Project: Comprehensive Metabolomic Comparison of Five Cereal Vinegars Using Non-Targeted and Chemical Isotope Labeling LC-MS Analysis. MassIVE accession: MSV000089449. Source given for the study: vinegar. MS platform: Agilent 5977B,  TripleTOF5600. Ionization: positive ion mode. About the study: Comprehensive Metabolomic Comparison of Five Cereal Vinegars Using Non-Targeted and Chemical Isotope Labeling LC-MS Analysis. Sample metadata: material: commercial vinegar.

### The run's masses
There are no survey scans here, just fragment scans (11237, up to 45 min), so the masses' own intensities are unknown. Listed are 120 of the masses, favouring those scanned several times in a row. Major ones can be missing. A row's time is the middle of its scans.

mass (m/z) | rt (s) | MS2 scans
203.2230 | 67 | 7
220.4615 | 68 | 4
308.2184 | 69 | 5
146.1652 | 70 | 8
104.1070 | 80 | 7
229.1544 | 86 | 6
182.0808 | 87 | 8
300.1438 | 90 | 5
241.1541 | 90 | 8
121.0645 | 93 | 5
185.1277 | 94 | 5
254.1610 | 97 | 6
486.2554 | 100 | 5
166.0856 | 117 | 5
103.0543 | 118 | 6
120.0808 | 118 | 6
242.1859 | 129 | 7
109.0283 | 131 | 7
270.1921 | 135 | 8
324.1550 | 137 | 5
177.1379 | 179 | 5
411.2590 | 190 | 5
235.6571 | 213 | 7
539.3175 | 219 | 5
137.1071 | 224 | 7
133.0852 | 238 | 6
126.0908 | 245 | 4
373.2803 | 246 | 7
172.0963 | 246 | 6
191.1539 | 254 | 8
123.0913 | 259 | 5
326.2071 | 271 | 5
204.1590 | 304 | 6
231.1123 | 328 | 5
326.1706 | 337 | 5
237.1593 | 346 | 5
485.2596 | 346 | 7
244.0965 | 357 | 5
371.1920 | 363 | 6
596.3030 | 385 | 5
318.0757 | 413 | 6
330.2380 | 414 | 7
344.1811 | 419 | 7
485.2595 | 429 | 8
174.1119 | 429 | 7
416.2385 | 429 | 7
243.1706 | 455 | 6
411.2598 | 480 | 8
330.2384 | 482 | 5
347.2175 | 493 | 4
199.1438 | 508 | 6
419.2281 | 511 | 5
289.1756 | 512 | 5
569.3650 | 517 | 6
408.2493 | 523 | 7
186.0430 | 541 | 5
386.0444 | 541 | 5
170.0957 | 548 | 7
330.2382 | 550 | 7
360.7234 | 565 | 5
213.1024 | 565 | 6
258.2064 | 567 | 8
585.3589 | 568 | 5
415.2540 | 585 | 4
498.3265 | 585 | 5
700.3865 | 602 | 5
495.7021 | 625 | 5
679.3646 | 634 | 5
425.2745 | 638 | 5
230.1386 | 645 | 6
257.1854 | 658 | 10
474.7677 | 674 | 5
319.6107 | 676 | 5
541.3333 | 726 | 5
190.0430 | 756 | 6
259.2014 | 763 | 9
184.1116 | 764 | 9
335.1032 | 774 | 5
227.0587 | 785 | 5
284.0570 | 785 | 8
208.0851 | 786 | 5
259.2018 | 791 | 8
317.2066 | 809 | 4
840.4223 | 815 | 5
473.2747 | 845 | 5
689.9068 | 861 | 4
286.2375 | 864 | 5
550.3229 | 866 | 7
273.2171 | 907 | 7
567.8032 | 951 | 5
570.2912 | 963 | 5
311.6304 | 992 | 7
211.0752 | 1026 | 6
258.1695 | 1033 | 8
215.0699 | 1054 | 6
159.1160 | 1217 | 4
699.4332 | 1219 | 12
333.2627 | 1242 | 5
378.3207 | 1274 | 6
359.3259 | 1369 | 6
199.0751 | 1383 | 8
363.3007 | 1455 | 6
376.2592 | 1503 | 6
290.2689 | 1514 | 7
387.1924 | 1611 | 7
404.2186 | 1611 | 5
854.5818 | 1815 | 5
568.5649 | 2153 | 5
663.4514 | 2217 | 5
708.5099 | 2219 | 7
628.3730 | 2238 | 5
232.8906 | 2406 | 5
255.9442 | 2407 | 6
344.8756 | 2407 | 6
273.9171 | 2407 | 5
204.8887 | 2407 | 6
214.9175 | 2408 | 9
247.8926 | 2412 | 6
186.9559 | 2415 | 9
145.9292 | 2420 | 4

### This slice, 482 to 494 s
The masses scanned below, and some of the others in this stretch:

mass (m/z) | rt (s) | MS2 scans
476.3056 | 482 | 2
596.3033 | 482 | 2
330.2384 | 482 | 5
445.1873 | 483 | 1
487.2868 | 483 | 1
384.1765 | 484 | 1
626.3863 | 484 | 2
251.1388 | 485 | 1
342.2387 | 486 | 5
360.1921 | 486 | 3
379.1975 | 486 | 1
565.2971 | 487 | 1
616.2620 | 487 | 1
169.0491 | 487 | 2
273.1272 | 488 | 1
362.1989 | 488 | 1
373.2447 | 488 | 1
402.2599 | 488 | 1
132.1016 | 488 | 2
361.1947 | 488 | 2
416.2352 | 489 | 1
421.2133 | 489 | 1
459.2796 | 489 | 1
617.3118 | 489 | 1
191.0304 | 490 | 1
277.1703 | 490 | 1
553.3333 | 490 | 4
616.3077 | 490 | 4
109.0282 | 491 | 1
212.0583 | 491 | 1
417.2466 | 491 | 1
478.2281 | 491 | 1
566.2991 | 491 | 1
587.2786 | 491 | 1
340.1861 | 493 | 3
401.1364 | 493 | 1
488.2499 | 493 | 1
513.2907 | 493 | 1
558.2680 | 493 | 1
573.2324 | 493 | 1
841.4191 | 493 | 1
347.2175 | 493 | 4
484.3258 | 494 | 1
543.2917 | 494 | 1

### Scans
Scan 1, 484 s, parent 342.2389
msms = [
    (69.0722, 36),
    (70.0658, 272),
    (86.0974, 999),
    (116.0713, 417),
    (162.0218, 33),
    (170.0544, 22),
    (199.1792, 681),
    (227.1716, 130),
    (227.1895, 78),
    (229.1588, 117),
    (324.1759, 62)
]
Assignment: Tentatively Ile-Ile-Pro, CCC(C)C(N)C(=O)NC(C(=O)N1CCCC1C(=O)O)C(C)CC or a related isomer (C17H31N3O4, [M+H]+). Likely class: Carboxylic acids and derivatives.
Assigned peaks:
- 229.1588 C16H21O+
- 116.0713 C5H10NO2+
- 86.0974 C5H12N+
- 70.0658 C4H8N+
Candidates for C17H31N3O4 [M+H]+, with the chance of each:
- 0.13 Ile-Ile-Pro, CCC(C)C(N)C(=O)NC(C(=O)N1CCCC1C(=O)O)C(C)CC
- 0.08 Ile-Leu-Pro, CCC(C)C(N)C(=O)NC(CC(C)C)C(=O)N1CCCC1C(=O)O
- 0.05 Leu-Ile-Pro, CCC(C)C(NC(=O)C(N)CC(C)C)C(=O)N1CCCC1C(=O)O
- 0.05 Leu-Leu-Pro, CC(C)CC(N)C(=O)NC(CC(C)C)C(=O)N1CCCC1C(=O)O
- 0.69 not listed

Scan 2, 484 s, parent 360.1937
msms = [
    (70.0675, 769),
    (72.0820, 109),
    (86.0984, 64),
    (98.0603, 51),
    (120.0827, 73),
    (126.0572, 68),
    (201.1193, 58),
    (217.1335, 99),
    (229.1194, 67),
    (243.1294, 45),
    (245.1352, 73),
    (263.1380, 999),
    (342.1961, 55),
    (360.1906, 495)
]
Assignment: Ion formula probably C19H26N3O4+. This scan alone may not settle the call.
Assigned peaks:
- 360.1906 C19H26N3O4+ precursor
- 263.1380 C14H19N2O3+ (C5H7NO lost)
- 229.1194 C10H17N2O4+
- 217.1335 C13H17N2O+
- 98.0603 C5H8NO+
- 72.0820 C4H10N+
Candidates for C19H25N3O4 [M+H]+, with the chance of each:
- 0.35 Pro-Pro-Phe, O=C(O)C(Cc1ccccc1)NC(=O)C1CCCN1C(=O)C1CCCN1
- 0.03 Pro-Phe-Pro, O=C(NC(Cc1ccccc1)C(=O)N1CCCC1C(=O)O)C1CCCN1
- 0.62 not listed

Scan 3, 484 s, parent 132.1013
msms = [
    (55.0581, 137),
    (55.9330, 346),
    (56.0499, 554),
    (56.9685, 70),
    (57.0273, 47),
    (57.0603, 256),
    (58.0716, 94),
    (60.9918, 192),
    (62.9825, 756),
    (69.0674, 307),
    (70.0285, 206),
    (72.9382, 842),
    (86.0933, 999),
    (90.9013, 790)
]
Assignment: Composition C6H14NO2+; not identified further. Much of the strong signal is not assigned to this ion.

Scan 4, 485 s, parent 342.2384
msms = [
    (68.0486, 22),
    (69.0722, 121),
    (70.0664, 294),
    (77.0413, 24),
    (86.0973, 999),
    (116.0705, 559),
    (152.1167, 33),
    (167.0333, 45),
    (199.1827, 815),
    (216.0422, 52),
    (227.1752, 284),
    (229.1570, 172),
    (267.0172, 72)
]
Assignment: Tentatively Ile-Ile-Pro, CCC(C)C(N)C(=O)NC(C(=O)N1CCCC1C(=O)O)C(C)CC or a related isomer (C17H31N3O4, [M+H]+). Likely class: Carboxylic acids and derivatives.
Assigned peaks:
- 229.1570 C14H19N3+•
- 227.1752 C12H23N2O2+
- 167.0333 C8H7O4+
- 116.0705 C5H10NO2+
- 86.0973 C5H12N+
Candidates for C17H31N3O4 [M+H]+, with the chance of each:
- 0.13 Ile-Ile-Pro, CCC(C)C(N)C(=O)NC(C(=O)N1CCCC1C(=O)O)C(C)CC
- 0.08 Ile-Leu-Pro, CCC(C)C(N)C(=O)NC(CC(C)C)C(=O)N1CCCC1C(=O)O
- 0.05 Leu-Ile-Pro, CCC(C)C(NC(=O)C(N)CC(C)C)C(=O)N1CCCC1C(=O)O
- 0.05 Leu-Leu-Pro, CC(C)CC(N)C(=O)NC(CC(C)C)C(=O)N1CCCC1C(=O)O
- 0.69 not listed

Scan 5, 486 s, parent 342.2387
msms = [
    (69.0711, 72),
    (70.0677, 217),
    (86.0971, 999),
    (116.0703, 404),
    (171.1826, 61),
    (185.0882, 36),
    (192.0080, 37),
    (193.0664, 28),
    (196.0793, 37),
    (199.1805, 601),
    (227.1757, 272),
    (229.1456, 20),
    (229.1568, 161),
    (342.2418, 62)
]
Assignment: Tentatively Ile-Ile-Pro, CCC(C)C(N)C(=O)NC(C(=O)N1CCCC1C(=O)O)C(C)CC or a related isomer (C17H31N3O4, [M+H]+). Likely class: Carboxylic acids and derivatives.
Assigned peaks:
- 342.2418 C17H32N3O4+ precursor
- 229.1568 C14H19N3+•
- 227.1757 C12H23N2O2+
- 199.1805 C11H23N2O+
- 116.0703 C5H10NO2+
- 86.0971 C5H12N+
- 69.0711 C5H9+
Candidates for C17H31N3O4 [M+H]+, with the chance of each:
- 0.13 Ile-Ile-Pro, CCC(C)C(N)C(=O)NC(C(=O)N1CCCC1C(=O)O)C(C)CC
- 0.08 Ile-Leu-Pro, CCC(C)C(N)C(=O)NC(CC(C)C)C(=O)N1CCCC1C(=O)O
- 0.05 Leu-Ile-Pro, CCC(C)C(NC(=O)C(N)CC(C)C)C(=O)N1CCCC1C(=O)O
- 0.05 Leu-Leu-Pro, CC(C)CC(N)C(=O)NC(CC(C)C)C(=O)N1CCCC1C(=O)O
- 0.69 not listed

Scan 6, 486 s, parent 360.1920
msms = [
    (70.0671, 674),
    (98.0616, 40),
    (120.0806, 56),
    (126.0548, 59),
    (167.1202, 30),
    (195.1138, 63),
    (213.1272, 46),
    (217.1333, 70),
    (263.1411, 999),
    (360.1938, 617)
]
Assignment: Likely Pro-Pro-Phe, O=C(O)C(Cc1ccccc1)NC(=O)C1CCCN1C(=O)C1CCCN1 or a close isomer (C19H25N3O4, [M+H]+). Likely class: Polypeptides.
Assigned peaks:
- 360.1938 C19H26N3O4+ precursor
- 263.1411 C14H19N2O3+ (C5H7NO lost)
- 217.1333 C13H17N2O+
- 213.1272 C15H17O+
- 195.1138 C10H15N2O2+
- 126.0548 C6H8NO2+
- 120.0806 C8H10N+

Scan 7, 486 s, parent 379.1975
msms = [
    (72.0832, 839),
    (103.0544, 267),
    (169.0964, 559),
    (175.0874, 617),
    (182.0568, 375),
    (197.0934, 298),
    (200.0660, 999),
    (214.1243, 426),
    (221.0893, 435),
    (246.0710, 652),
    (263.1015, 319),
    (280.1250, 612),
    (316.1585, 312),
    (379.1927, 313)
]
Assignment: Likely formula C18H26N4O5 ([M+H]+, ion C18H27N4O5+).
Assigned peaks:
- 263.1015 C13H15N2O4+
- 221.0893 C6H13N4O5+
- 214.1243 C14H16NO+
- 200.0660 C7H10N3O4+
- 197.0934 C9H13N2O3+
- 182.0568 C7H8N3O3+
- 175.0874 C10H11N2O+
- 169.0964 C8H13N2O2+
- 103.0544 C8H7+
Candidates for C18H26N4O5 [M+H]+, with the chance of each:
- 0.27 Val-Asn-Phe, CC(C)C(N)C(=O)NC(CC(N)=O)C(=O)NC(Cc1ccccc1)C(=O)O
- 0.08 Asn-Val-Phe, CC(C)C(NC(=O)C(N)CC(N)=O)C(=O)NC(Cc1ccccc1)C(=O)O
- 0.06 Asn-Phe-Val, CC(C)C(NC(=O)C(Cc1ccccc1)NC(=O)C(N)CC(N)=O)C(=O)O
- 0.04 CCCC(N)C(=O)NC(CC(N)=O)C(=O)NC(Cc1ccccc1)C(=O)O (in silico)
- 0.03 Val-Phe-Asn, CC(C)C(N)C(=O)NC(Cc1ccccc1)C(=O)NC(CC(N)=O)C(=O)O
- 0.52 not listed

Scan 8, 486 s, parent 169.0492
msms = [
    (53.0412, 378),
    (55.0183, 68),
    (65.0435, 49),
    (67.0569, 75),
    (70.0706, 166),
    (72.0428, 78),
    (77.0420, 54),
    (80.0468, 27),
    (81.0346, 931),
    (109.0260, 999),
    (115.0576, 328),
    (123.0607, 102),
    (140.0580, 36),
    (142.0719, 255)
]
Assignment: Fragments with one fitting formula: 81.0346 C5H5O+, 55.0183 C3H3O+. No formula scored well. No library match.

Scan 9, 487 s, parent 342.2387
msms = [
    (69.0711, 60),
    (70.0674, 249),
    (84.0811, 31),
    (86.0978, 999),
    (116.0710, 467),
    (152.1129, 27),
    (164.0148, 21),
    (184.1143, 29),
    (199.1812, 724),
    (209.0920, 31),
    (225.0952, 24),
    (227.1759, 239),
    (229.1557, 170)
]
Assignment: Composition C17H32N3O4+; not identified further. Likely class: Carboxylic acids and derivatives.
Assigned peaks:
- 229.1557 C11H21N2O3+
- 227.1759 C12H23N2O2+
- 199.1812 C11H23N2O+
- 116.0710 C5H10NO2+

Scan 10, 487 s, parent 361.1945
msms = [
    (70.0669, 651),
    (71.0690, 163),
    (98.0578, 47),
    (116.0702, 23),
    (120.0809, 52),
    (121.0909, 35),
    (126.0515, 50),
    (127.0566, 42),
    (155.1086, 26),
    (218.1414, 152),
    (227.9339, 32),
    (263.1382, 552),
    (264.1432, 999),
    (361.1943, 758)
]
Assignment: Composition C19H26N3O4+; not identified further. The selected precursor is its M+1 isotope peak.

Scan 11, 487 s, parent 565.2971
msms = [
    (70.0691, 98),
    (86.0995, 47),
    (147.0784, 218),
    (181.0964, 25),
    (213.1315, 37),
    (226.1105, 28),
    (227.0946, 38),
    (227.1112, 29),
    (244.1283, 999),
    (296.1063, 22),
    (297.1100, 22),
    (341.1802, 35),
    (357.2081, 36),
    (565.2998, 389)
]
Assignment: Likely formula C26H40N6O8 ([M+H]+, ion C26H41N6O8+). Likely class: Polypeptides.
Assigned peaks:
- 565.2998 C26H41N6O8+ precursor
- 147.0784 C8H9N3+•

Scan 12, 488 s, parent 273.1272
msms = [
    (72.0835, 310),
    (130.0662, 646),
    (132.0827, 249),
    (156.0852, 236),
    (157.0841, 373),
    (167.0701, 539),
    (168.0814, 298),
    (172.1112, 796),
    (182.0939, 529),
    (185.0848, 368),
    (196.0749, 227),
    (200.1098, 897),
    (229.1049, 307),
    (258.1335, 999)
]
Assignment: No formula scored well. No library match.

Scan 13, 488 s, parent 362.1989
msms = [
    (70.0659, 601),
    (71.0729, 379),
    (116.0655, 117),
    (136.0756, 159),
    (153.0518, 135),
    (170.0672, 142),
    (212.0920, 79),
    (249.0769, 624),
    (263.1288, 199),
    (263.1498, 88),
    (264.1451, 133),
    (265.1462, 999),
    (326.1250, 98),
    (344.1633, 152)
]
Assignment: Fragments with one fitting formula: 70.0659 C4H8N+. Commonly read as 70.0659 (proline immonium), though other structures fit. No formula scored well. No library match.

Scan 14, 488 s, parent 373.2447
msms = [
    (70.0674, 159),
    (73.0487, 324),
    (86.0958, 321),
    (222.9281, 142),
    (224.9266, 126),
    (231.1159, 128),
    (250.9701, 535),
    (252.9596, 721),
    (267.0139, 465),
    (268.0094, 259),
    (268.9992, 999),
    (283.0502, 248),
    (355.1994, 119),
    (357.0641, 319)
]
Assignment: Ion formula probably C17H33N4O5+. This spectrum alone may not be enough to confirm it. Much of the strong signal is not assigned to this ion.

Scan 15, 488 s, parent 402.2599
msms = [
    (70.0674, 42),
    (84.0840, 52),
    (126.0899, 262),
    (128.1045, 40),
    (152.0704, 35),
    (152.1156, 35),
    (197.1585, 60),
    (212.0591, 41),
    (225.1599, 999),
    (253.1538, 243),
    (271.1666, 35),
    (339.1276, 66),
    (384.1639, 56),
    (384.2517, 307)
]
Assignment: Ion formula probably C19H36N3O6+.
Assigned peaks:
- 384.2517 C19H34N3O5+ (H2O lost)
- 253.1538 C13H21N2O3+
- 225.1599 C12H21N2O2+

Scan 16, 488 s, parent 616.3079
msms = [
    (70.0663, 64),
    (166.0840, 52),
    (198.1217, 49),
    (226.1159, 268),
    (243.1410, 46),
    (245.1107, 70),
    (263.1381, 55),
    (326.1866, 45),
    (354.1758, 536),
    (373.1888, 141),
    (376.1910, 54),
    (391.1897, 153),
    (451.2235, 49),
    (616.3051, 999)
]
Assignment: Tentatively NC(=O)CCC(NC(=O)C1CCCN1)C(=O)NC(CCC(N)=O)C(=O)N1CCCC1C(=O)NC(Cc1ccccc1)C(=O)O or a related isomer (C29H41N7O8, [M+H]+). Likely class: Polypeptides.
Assigned peaks:
- 616.3051 C29H42N7O8+ precursor
- 326.1866 C19H24N3O2+
- 245.1107 C5H17N4O7+
- 226.1159 C5H16N5O5+
- 70.0663 C4H8N+
Candidates for C29H41N7O8 [M+H]+, with the chance of each:
- 0.33 NC(=O)CCC(NC(=O)C1CCCN1)C(=O)NC(CCC(N)=O)C(=O)N1CCCC1C(=O)NC(Cc1ccccc1)C(=O)O
- 0.67 not listed

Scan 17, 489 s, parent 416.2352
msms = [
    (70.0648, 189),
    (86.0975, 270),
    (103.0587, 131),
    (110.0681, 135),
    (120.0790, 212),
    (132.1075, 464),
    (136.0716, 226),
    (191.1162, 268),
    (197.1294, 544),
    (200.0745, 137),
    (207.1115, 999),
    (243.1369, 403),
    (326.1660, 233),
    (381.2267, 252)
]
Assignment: Fragments with one fitting formula: 86.0975 C5H12N+, 70.0648 C4H8N+. Commonly read as 86.0975 (leucine or isoleucine immonium), 70.0648 (proline immonium), though other structures fit. No formula scored well. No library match.

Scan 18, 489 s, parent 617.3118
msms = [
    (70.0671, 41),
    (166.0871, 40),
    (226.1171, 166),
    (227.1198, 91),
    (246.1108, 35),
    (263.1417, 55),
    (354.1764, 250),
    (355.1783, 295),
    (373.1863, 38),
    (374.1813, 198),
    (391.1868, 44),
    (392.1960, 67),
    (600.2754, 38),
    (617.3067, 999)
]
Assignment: Tentatively NC(=O)CCC(NC(=O)C1CCCN1)C(=O)NC(CCC(N)=O)C(=O)N1CCCC1C(=O)NC(Cc1ccccc1)C(=O)O or a related isomer (C29H41N7O8, [M+H]+). Likely class: Polypeptides. The selected precursor is its M+1 isotope peak.

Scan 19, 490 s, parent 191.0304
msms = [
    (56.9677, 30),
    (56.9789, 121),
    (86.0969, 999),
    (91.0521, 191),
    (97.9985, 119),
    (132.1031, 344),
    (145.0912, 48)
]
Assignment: No formula scored well. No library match.

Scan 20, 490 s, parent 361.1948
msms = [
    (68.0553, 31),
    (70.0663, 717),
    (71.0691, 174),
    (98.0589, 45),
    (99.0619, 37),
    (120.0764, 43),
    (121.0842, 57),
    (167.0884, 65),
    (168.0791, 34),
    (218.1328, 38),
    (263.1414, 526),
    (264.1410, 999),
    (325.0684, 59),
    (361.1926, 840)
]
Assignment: Ion formula probably C19H26N3O4+. The selected precursor is its M+1 isotope peak.

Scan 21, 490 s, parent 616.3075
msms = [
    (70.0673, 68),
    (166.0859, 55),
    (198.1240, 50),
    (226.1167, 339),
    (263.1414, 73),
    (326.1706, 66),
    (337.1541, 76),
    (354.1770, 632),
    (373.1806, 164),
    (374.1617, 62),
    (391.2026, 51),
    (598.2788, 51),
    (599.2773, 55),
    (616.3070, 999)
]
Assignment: Tentatively NC(=O)CCC(NC(=O)C1CCCN1)C(=O)NC(CCC(N)=O)C(=O)N1CCCC1C(=O)NC(Cc1ccccc1)C(=O)O or a related isomer (C29H41N7O8, [M+H]+). Likely class: Polypeptides.
Assigned peaks:
- 616.3070 C29H42N7O8+ precursor
- 391.2026 C24H27N2O3+
- 374.1617 C20H24NO6+
- 354.1770 C15H24N5O5+
- 337.1541 C20H21N2O3+
- 326.1706 C15H24N3O5+
- 263.1414 C17H17N3+•
- 198.1240 C9H16N3O2+
- 166.0859 C9H12NO2+
Candidates for C29H41N7O8 [M+H]+, with the chance of each:
- 0.33 NC(=O)CCC(NC(=O)C1CCCN1)C(=O)NC(CCC(N)=O)C(=O)N1CCCC1C(=O)NC(Cc1ccccc1)C(=O)O
- 0.67 not listed

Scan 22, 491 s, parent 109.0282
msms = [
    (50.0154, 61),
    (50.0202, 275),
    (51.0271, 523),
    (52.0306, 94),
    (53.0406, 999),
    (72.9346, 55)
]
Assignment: Likely formula C6H4O2 ([M+H]+, ion C6H5O2+). Much of the strong signal is not assigned to this ion.

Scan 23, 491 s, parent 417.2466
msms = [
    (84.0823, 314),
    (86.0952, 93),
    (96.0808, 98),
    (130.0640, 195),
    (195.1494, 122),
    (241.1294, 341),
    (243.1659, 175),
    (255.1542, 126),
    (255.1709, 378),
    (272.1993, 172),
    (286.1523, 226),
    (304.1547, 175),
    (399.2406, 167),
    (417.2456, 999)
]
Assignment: Fragments with one fitting formula: 96.0808 C6H10N+. No formula scored well. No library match.

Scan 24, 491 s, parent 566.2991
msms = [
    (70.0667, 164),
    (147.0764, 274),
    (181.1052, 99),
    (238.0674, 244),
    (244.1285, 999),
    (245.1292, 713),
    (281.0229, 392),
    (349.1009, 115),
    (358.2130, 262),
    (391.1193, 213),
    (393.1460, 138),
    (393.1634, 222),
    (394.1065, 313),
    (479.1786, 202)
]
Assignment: Ion formula probably C26H41N6O8+. The selected precursor is its M+1 isotope peak.

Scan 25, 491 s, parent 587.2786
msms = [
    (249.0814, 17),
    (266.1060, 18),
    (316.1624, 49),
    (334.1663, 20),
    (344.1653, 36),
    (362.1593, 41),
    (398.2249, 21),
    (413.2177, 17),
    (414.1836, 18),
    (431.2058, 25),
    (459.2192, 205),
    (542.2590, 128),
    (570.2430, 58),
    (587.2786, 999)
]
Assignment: Appears at about the same time as scan 11, and the two masses fit one molecule, C26H40N6O8, as [M+H]+ there and [M+Na]+ here. The ion is then C26H40N6NaO8+.
Assigned peaks:
- 587.2786 C26H40N6NaO8+ precursor
- 542.2590 C25H37N5NaO7+ (CH3NO lost)
- 344.1653 C23H22NO2+
- 249.0814 C5H14N4NaO6+

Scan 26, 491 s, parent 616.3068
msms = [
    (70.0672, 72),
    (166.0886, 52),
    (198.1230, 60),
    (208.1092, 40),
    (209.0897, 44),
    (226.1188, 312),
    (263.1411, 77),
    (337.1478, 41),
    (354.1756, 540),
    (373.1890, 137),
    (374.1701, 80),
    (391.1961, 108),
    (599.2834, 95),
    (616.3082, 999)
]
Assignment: Tentatively NC(=O)CCC(NC(=O)C1CCCN1)C(=O)NC(CCC(N)=O)C(=O)N1CCCC1C(=O)NC(Cc1ccccc1)C(=O)O or a related isomer (C29H41N7O8, [M+H]+). Likely class: Polypeptides.
Assigned peaks:
- 616.3082 C29H42N7O8+ precursor
- 599.2834 C29H39N6O8+ (NH3 lost)
- 373.1890 C19H25N4O4+
- 337.1478 C10H21N6O7+
- 263.1411 C14H19N2O3+
- 226.1188 C10H16N3O3+
- 208.1092 C10H14N3O2+
- 198.1230 C9H16N3O2+
Candidates for C29H41N7O8 [M+H]+, with the chance of each:
- 0.33 NC(=O)CCC(NC(=O)C1CCCN1)C(=O)NC(CCC(N)=O)C(=O)N1CCCC1C(=O)NC(Cc1ccccc1)C(=O)O
- 0.67 not listed

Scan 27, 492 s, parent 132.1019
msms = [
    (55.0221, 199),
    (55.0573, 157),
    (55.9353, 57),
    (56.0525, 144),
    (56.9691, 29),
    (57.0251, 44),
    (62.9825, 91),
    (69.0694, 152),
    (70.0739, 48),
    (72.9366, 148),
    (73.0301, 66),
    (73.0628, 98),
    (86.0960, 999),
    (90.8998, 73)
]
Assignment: Tentatively Isoleucine, CCC(C)C(N)C(=O)O or a related isomer (C6H13NO2, [M+H]+). Likely class: Carboxylic acids and derivatives. This scan alone may not settle the call.
Assigned peaks:
- 86.0960 C5H12N+ (CH2O2 lost)
- 69.0694 C5H9+ (CH5NO2 lost)

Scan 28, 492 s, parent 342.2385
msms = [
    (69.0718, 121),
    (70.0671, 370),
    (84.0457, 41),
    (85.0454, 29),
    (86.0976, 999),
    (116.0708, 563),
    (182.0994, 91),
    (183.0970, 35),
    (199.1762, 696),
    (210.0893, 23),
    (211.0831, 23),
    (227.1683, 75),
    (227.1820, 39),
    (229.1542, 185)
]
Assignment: Fragments with one fitting formula: 116.0708 C5H10NO2+, 86.0976 C5H12N+. Commonly read as 86.0976 (leucine or isoleucine immonium), though other structures fit. No formula scored well. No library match.

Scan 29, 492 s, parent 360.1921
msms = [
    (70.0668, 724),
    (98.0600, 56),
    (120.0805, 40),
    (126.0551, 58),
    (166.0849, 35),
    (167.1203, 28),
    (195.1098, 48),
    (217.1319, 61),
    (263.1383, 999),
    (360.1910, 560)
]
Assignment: Tentatively Pro-Pro-Phe, O=C(O)C(Cc1ccccc1)NC(=O)C1CCCN1C(=O)C1CCCN1 or a related isomer (C19H25N3O4, [M+H]+). Likely class: Polypeptides.
Assigned peaks:
- 360.1910 C19H26N3O4+ precursor
- 263.1383 C14H19N2O3+ (C5H7NO lost)
- 126.0551 C6H8NO2+
- 98.0600 C5H8NO+

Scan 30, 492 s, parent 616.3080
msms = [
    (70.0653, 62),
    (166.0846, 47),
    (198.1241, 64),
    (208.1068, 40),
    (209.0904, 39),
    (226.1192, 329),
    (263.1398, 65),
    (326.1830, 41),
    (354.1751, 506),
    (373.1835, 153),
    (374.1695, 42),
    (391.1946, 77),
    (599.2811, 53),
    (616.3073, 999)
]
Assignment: Tentatively NC(=O)CCC(NC(=O)C1CCCN1)C(=O)NC(CCC(N)=O)C(=O)N1CCCC1C(=O)NC(Cc1ccccc1)C(=O)O or a related isomer (C29H41N7O8, [M+H]+). Likely class: Polypeptides.
Assigned peaks:
- 616.3073 C29H42N7O8+ precursor
- 599.2811 C29H39N6O8+ (NH3 lost)
- 373.1835 C14H25N6O6+
- 263.1398 C14H19N2O3+
- 226.1192 C10H16N3O3+
- 198.1241 C9H16N3O2+
- 70.0653 C4H8N+
Candidates for C29H41N7O8 [M+H]+, with the chance of each:
- 0.33 NC(=O)CCC(NC(=O)C1CCCN1)C(=O)NC(CCC(N)=O)C(=O)N1CCCC1C(=O)NC(Cc1ccccc1)C(=O)O
- 0.67 not listed

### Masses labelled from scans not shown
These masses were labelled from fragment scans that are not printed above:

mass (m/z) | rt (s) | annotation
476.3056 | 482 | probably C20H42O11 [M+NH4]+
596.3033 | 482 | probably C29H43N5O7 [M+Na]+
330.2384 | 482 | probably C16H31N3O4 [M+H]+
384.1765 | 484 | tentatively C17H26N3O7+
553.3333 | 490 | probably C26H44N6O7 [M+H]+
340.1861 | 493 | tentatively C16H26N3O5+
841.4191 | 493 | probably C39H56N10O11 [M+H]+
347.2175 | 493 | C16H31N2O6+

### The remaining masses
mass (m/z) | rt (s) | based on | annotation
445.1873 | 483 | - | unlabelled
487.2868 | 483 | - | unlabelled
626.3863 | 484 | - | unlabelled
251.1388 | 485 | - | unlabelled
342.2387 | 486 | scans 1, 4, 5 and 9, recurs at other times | tentatively Ile-Ile-Pro or an isomer, C17H31N3O4 [M+H]+ (perhaps background, or a peak's tail)
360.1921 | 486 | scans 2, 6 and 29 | likely Pro-Pro-Phe or an isomer, C19H25N3O4 [M+H]+
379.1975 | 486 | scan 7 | probably C18H26N4O5 [M+H]+
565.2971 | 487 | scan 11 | probably C26H40N6O8 [M+H]+
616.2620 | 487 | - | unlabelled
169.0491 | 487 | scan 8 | unlabelled
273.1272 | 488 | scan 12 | unlabelled
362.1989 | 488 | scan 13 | unlabelled
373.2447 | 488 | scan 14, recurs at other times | tentatively C17H33N4O5+ (the spectrum may be mixed) (perhaps background, or a peak's tail)
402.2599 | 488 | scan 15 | tentatively C19H36N3O6+
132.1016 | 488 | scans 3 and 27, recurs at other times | tentatively Isoleucine or an isomer, C6H13NO2 [M+H]+ (perhaps background, or a peak's tail)
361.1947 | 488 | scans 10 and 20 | perhaps an isotope peak of C19H26N3O4+
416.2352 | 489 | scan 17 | unlabelled
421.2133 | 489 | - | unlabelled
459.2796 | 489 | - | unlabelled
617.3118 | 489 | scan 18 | perhaps an isotope peak of C29H42N7O8+
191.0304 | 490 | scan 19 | unlabelled
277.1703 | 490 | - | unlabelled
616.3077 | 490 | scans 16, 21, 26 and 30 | tentatively NC(=O)CCC(NC(=O)C1CCCN1)C(=O)NC(CCC(N)=O)C(=O)N1CCCC1C(=O)NC(Cc1ccccc1)C(=O)O or an isomer, C29H41N7O8 [M+H]+
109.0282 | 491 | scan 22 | probably C6H4O2 [M+H]+ (the spectrum may be mixed)
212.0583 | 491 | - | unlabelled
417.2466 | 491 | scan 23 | unlabelled
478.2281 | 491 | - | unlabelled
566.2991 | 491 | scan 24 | perhaps an isotope peak of C26H41N6O8+
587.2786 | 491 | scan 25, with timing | probably [M+Na]+ of the molecule that gives 565.2971 (C26H40N6O8)
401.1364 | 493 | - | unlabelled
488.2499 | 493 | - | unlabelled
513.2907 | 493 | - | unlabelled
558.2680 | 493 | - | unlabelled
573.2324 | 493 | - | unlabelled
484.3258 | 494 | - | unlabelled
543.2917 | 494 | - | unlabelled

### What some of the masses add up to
- At 487 s, 2 masses probably come from one molecule, C26H40N6O8: 565.2971 [M+H]+ and 587.2786 [M+Na]+.